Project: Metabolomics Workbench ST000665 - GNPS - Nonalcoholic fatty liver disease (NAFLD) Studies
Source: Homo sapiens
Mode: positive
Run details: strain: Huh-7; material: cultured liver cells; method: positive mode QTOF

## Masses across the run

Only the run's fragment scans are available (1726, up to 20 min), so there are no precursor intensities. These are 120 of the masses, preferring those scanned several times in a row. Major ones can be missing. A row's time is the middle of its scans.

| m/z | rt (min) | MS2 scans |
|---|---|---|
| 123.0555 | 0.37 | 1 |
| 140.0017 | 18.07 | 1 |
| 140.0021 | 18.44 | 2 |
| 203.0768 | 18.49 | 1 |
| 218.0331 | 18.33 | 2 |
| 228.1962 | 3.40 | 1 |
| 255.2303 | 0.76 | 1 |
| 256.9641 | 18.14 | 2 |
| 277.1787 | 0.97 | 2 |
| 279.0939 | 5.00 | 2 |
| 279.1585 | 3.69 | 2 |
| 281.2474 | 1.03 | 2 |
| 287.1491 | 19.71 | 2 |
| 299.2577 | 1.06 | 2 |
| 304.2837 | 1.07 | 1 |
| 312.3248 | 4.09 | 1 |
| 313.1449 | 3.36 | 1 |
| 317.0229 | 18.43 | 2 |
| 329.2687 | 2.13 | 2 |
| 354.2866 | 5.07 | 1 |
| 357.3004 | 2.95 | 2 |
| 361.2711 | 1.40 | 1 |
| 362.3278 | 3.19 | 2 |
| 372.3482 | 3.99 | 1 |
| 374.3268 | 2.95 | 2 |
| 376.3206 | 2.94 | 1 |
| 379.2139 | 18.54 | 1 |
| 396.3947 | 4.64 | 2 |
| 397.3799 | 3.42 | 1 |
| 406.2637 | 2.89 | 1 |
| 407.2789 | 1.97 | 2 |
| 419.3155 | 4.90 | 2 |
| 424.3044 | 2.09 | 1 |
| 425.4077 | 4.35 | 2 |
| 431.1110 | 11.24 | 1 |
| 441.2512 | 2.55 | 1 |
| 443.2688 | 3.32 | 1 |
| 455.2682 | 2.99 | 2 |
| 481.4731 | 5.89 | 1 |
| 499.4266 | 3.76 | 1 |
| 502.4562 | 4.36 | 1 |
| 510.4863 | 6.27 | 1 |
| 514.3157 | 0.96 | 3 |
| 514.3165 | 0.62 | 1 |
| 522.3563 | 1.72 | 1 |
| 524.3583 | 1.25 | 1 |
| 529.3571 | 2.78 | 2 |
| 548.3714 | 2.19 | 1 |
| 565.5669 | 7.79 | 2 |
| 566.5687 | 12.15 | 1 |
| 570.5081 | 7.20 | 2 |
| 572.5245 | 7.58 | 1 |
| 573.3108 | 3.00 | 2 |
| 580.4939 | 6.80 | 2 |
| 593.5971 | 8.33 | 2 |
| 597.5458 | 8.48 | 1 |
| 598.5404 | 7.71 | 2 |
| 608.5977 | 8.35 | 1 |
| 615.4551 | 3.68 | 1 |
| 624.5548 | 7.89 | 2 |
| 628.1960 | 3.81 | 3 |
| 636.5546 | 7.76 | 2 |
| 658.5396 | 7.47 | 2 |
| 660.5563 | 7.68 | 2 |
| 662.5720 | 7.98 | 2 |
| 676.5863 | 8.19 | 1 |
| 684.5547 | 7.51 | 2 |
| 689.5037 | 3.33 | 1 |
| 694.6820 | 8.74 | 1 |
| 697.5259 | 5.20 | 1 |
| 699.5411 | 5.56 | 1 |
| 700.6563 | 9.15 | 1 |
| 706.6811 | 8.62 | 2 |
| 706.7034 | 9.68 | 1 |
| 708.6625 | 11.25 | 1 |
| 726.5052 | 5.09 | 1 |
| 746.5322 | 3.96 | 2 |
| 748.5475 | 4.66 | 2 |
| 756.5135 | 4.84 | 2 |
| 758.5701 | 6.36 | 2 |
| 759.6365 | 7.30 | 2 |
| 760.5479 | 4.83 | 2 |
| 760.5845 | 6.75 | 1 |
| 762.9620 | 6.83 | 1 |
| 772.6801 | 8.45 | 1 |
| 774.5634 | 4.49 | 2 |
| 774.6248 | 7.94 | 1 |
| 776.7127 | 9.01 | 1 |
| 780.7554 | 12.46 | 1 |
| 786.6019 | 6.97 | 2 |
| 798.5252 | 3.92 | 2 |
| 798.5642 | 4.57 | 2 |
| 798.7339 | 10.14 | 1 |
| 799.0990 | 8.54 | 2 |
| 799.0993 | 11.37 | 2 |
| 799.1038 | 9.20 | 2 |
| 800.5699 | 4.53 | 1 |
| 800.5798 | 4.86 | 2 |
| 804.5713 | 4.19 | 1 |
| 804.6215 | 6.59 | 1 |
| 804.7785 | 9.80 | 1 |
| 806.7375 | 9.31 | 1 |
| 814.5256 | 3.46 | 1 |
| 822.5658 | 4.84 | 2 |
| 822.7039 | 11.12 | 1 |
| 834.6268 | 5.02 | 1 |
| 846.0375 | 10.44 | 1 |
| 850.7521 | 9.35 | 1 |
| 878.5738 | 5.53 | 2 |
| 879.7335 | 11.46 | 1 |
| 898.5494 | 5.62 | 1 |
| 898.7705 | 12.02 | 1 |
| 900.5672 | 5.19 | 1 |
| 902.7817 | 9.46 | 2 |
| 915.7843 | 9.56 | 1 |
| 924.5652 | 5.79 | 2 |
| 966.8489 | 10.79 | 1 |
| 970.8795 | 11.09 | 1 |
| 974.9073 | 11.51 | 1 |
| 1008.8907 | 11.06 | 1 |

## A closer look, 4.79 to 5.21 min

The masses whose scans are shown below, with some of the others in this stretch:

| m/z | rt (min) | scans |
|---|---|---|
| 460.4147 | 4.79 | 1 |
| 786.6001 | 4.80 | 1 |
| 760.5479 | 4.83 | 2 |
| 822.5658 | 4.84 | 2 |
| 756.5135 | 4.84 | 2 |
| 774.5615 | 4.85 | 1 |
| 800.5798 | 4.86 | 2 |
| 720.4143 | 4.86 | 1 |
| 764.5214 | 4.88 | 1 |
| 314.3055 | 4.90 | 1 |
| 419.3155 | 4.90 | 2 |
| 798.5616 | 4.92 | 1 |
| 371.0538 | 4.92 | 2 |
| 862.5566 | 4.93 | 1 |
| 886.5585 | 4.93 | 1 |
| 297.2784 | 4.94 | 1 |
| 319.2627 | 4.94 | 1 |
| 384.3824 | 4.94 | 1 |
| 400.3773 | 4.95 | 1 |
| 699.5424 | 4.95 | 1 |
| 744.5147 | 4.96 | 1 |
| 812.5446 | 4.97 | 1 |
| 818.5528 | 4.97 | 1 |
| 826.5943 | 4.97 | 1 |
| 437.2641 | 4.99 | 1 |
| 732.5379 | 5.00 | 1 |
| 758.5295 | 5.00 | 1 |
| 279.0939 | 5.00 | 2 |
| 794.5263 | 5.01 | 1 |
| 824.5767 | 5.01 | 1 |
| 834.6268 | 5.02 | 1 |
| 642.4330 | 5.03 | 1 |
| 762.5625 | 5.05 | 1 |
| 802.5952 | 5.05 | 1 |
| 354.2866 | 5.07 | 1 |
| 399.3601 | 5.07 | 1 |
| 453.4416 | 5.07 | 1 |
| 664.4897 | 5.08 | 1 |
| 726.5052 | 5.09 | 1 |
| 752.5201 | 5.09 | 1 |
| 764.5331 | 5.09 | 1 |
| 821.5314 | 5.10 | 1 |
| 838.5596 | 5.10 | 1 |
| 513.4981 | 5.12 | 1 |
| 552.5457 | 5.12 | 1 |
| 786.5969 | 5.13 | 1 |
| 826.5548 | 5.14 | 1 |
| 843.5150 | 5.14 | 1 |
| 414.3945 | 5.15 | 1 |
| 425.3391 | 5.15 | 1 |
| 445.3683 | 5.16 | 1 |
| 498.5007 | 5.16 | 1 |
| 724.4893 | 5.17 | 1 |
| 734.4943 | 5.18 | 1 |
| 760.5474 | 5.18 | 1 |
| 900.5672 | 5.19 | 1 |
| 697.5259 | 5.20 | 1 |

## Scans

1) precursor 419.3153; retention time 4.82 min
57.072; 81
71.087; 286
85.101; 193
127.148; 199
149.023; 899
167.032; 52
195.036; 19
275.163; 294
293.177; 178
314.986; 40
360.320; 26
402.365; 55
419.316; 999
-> [M+H]+ of C26H42O4; a weak lead is Diisononyl phthalate, CC(C)CCCCCCOC(=O)c1ccccc1C(=O)OCCCCCCC(C)C or something close to it. Estimated probability 0.66. Class: Benzene and substituted derivatives.
Peak formulas, by exact mass: 71.087: C5H11+ | 85.101: C6H13+ | 127.148: C9H19+ | 149.023: C8H5O3+ | 293.177: C17H25O4+ (C9H18 lost) | 419.316: C26H43O4+ (precursor)

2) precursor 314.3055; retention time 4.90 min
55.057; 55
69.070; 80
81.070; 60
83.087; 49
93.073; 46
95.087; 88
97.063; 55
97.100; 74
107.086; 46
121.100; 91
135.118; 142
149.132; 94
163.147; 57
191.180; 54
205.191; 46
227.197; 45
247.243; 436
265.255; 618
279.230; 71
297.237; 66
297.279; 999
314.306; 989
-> Probably FA 18:1 methyl ester, C19H36O2, as [M+NH4]+. Estimated probability 0.72.
Peak formulas, by exact mass: 69.070: C5H9+ | 81.070: C6H9+ | 107.086: C8H11+ | 135.118: C10H15+ | 247.243: C18H31+ | 265.255: C18H33O+ | 297.279: C19H37O2+ (NH3 lost) | 314.306: C19H40NO2+ (precursor)

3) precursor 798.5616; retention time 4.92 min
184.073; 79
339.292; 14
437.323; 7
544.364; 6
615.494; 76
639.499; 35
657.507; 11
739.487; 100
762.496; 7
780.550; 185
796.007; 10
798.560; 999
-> Best ion formula, uncertain: C44H81NO9P+. Estimated probability 0.65.
Peak formulas, by exact mass: 184.073: C5H15NO4P+ | 780.550: C44H79NO8P+ (H2O lost) | 798.560: C44H81NO9P+ (precursor)

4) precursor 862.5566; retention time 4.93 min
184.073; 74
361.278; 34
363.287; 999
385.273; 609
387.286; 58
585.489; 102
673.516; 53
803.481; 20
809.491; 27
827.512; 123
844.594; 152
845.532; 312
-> The ion is C48H81NO10P+.

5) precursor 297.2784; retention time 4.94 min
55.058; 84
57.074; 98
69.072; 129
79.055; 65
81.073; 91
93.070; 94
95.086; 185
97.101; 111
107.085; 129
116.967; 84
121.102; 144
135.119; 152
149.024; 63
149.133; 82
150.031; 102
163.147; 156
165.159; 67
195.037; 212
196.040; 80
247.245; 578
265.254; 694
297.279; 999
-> Appears at about the same time as scan 2, and together they fit one molecule, C19H36O2, as [M+NH4]+ there and [M+H]+ here. That would make the ion C19H37O2+.

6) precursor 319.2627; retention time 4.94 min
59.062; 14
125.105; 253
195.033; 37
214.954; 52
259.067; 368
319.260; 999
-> Elutes with scan 2, and together they fit one molecule, C19H36O2, as [M+NH4]+ there and [M+Na]+ here. The ion is then C19H36NaO2+.

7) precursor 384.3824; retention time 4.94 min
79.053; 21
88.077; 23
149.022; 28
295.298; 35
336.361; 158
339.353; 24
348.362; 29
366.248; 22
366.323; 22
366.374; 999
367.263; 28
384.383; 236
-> Best ion formula, uncertain: C24H50NO2+. A better scan would help confirm this. Estimated probability 0.77.
Peak formulas, by exact mass: 336.361: C23H46N+ (CH4O2 lost) | 366.374: C24H48NO+ (H2O lost) | 384.383: C24H50NO2+ (precursor)

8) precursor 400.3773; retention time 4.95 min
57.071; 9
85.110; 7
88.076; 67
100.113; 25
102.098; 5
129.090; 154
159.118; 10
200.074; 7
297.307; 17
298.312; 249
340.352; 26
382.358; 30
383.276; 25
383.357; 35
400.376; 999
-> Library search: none. Tentative formulas, best first: C24H50NO3+ 0.82. Top candidate: [M+H]+ of C24H49NO3. Assuming C24H50NO3+: fragments: 298.312 C19H40NO+, 129.090 C7H13O2+, 100.113 C6H14N+, 88.076 C4H10NO+.

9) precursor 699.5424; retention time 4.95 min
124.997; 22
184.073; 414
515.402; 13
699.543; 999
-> Ion C39H76N2O6P+, likely [M+H]+ of C39H75N2O6P; structure open. Estimated probability 0.87. Class: Sphingolipids.
Peak formulas, by exact mass: 184.073: C5H15NO4P+ | 699.543: C39H76N2O6P+ (precursor)

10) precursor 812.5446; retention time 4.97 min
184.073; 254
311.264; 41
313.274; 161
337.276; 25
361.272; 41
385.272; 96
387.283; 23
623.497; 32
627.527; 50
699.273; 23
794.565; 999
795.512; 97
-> Best ion formula, uncertain: C44H79NO10P+.

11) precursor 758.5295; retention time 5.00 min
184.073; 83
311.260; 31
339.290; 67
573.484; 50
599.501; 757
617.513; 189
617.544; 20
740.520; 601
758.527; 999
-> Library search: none. Tentative formulas, best first: C41H77NO9P+ 0.67; C43H72N3O8+ 0.33. Top candidate: [M+H]+ of C41H76NO9P. Assuming C41H77NO9P+: fragments: 740.520 C41H75NO8P+, 617.513 C39H69O5+, 599.501 C39H67O4+, 339.290 C21H39O3+, 311.260 C19H35O3+, 184.073 C5H15NO4P+. Losses from the precursor: H2O to 740.520, C2H8NO4P to 617.513.

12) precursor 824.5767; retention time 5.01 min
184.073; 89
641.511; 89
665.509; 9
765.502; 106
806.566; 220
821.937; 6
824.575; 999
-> Tentatively the lipid PC 38:5;O (C46H82NO9P, [M+H]+). Estimated probability 0.59.
Peak formulas, by exact mass: 184.073: C5H15NO4P+ | 806.566: C46H81NO8P+ (H2O lost) | 824.575: C46H83NO9P+ (precursor)

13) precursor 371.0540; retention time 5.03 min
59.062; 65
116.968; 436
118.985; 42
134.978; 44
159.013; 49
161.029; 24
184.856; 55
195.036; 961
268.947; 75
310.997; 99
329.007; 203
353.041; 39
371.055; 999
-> Likely metal adduct ion. Estimated probability 0.78.

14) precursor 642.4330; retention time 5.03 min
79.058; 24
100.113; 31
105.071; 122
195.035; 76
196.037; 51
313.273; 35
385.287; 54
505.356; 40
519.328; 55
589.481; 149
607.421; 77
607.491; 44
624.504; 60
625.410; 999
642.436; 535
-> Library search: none. No confident formula. Losses from the precursor: NH3 to 625.410. Low-mass fragments fit 105.071 C8H9+.

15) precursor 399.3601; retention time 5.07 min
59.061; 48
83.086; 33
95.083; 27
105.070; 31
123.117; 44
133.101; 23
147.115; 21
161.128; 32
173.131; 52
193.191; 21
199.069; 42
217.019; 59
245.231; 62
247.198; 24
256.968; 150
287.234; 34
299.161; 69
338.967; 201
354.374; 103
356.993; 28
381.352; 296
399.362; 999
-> The ion is C28H47O+. A better scan would help confirm this.

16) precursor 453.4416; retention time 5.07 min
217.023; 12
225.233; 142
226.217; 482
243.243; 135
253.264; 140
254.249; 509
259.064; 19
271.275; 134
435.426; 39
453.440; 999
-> Ion C28H57N2O2+, likely [M+H]+ of C28H56N2O2; structure open. Estimated probability 0.98.
Peak formulas, by exact mass: 225.233: C14H29N2+ | 226.217: C14H28NO+ | 243.243: C14H31N2O+ | 253.264: C16H33N2+ | 254.249: C16H32NO+ (C12H25NO lost) | 271.275: C16H35N2O+ (C12H22O lost) | 453.440: C28H57N2O2+ (precursor)
Ranked candidates for C28H56N2O2 [M+H]+: CCCCCCCCCCCCCC(=O)NCCNC(=O)CCCCCCCCCCC (in silico) (0.18) | N-[4-(dodecanoylamino)butyl]dodecanamide, CCCCCCCCCCCC(=O)NCCCCNC(=O)CCCCCCCCCCC (0.03) | something else (0.79)

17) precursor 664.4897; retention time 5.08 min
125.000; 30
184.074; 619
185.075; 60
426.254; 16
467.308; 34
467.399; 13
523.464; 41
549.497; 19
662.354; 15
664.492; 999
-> The ion is C35H71NO8P+. Estimated probability 1.00. Class: Glycerophospholipids.
Peak formulas, by exact mass: 125.000: C2H6O4P+ | 184.074: C5H15NO4P+ | 664.492: C35H71NO8P+ (precursor)

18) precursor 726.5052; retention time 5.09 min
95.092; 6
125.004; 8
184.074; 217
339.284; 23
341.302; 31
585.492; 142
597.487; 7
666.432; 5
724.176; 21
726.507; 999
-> The ion is C40H73NO8P+. Estimated probability 0.90.
Peak formulas, by exact mass: 184.074: C5H15NO4P+ | 585.492: C38H65O4+ (C2H8NO4P lost) | 726.507: C40H73NO8P+ (precursor)

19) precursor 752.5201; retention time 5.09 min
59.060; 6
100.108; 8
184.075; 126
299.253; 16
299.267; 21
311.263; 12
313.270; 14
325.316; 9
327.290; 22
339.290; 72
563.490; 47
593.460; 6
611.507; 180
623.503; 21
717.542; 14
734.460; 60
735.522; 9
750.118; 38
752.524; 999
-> Best ion formula, uncertain: C42H75NO8P+. Estimated probability 0.75. Class: Glycerophospholipids.
Peak formulas, by exact mass: 327.290: C20H39O3+ | 339.290: C21H39O3+ | 611.507: C40H67O4+ (C2H8NO4P lost) | 752.524: C42H75NO8P+ (precursor)

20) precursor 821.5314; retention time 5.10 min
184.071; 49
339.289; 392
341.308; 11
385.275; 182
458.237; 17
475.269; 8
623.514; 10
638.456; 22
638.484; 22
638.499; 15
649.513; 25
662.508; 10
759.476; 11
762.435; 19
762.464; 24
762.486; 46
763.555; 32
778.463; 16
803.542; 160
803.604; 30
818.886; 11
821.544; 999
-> Best ion formula, uncertain: C46H78O10P+.
Peak formulas, by exact mass: 339.289: C21H39O3+ | 762.486: C43H71O9P+• | 821.544: C46H78O10P+ (precursor)

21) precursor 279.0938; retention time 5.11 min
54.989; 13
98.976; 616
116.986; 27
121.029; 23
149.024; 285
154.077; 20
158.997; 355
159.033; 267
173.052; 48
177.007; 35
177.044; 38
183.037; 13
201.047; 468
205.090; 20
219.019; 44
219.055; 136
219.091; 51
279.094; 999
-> The ion is C18H16OP+. Some main peaks are unassigned, so the spectrum may be mixed.

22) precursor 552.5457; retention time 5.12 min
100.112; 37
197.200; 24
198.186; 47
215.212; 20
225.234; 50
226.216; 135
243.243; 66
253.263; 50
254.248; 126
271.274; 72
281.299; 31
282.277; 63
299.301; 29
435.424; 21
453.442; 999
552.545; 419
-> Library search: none. Tentative formulas, best first: C34H70N3O2+ 0.13.

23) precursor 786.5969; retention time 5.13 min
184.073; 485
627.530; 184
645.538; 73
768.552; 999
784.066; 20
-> Best ion formula, uncertain: C44H85NO8P+.

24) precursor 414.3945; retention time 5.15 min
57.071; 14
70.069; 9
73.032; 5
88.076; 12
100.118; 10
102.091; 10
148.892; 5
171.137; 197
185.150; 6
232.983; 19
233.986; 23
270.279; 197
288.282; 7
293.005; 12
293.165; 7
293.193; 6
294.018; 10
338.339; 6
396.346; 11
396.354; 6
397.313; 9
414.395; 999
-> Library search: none. No confident formula. Low-mass fragments fit 88.076 C4H10NO+, 57.071 C4H9+.

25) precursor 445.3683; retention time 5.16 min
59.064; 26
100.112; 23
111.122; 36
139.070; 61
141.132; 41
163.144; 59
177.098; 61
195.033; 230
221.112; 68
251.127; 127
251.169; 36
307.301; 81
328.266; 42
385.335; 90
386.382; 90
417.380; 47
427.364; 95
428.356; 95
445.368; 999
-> Best ion formula, uncertain: C29H49O3+. A better scan would help confirm this.

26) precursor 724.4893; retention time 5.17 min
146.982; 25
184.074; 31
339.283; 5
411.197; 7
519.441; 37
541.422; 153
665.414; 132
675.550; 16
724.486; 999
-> Ion C38H72NNaO8P+, likely [M+Na]+ of C38H72NO8P; structure open. Estimated probability 0.99. Class: Glycerophospholipids.
Peak formulas, by exact mass: 146.982: C2H5NaO4P+ | 665.414: C35H63NaO8P+ (C3H9N lost) | 724.486: C38H72NNaO8P+ (precursor)

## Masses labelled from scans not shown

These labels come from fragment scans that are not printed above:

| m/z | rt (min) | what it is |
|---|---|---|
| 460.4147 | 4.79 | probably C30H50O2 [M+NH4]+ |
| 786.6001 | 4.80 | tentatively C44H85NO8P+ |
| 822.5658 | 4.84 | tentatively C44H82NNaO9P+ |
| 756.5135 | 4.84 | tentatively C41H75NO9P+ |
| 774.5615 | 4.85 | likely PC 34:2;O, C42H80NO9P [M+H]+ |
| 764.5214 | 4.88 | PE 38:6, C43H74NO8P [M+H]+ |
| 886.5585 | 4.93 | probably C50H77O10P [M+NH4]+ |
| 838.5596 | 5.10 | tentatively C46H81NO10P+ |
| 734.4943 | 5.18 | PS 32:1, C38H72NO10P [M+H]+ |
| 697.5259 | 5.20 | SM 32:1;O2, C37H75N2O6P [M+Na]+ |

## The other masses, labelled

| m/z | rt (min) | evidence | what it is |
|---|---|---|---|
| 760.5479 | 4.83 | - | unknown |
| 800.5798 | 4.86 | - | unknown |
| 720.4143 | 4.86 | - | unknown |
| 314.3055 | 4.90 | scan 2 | likely FA 18:1 methyl ester, C19H36O2 [M+NH4]+ |
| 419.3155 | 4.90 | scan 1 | tentatively Diisononyl phthalate or an isomer, C26H42O4 [M+H]+, usually a lab contaminant |
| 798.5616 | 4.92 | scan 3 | tentatively C44H81NO9P+ |
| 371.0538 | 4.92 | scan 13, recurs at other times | probably a metal adduct ion (perhaps background, or a peak's tail) |
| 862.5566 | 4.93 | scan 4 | probably C48H81NO10P+ |
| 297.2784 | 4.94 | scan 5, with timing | probably [M+H]+ of the molecule that gives 314.3055 (likely FA 18:1 methyl ester) |
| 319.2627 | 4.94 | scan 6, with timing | probably [M+Na]+ of the molecule that gives 314.3055 (likely FA 18:1 methyl ester) |
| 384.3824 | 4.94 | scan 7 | tentatively C24H50NO2+ |
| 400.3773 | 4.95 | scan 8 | unknown |
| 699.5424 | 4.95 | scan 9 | probably C39H75N2O6P [M+H]+ |
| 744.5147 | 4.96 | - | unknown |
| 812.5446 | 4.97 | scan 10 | tentatively C44H79NO10P+ |
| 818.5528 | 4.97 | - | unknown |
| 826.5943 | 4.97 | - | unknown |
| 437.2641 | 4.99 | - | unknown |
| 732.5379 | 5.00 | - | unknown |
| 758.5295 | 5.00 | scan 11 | unknown |
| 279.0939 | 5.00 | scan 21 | probably C18H16OP+ (the spectrum may be mixed) |
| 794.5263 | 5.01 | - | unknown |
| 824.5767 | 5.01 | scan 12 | tentatively PC 38:5;O, C46H82NO9P [M+H]+ |
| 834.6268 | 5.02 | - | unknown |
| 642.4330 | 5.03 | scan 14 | unknown |
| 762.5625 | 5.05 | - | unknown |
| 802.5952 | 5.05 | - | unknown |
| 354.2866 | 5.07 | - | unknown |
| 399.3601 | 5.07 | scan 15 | probably C28H47O+ |
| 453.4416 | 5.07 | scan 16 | probably C28H56N2O2 [M+H]+ |
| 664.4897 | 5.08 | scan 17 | C35H71NO8P+ |
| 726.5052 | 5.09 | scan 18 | C40H73NO8P+ |
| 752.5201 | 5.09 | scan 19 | tentatively C42H75NO8P+ |
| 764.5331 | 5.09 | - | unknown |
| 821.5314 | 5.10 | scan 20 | tentatively C46H78O10P+ |
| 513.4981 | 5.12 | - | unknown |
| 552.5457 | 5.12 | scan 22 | unknown |
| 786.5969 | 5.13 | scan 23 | tentatively C44H85NO8P+ |
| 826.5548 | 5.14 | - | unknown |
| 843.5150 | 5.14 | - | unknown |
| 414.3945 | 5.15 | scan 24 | unknown |
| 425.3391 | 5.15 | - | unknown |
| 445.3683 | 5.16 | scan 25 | tentatively C29H49O3+ |
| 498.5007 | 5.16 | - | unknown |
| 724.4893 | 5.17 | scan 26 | probably C38H72NO8P [M+Na]+ |
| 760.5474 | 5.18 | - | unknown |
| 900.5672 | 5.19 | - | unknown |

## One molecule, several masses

- At 4.90 min, 3 masses probably come from one molecule, likely FA 18:1 methyl ester (C19H36O2): 314.3055 [M+NH4]+, 297.2784 [M+H]+ and 319.2627 [M+Na]+.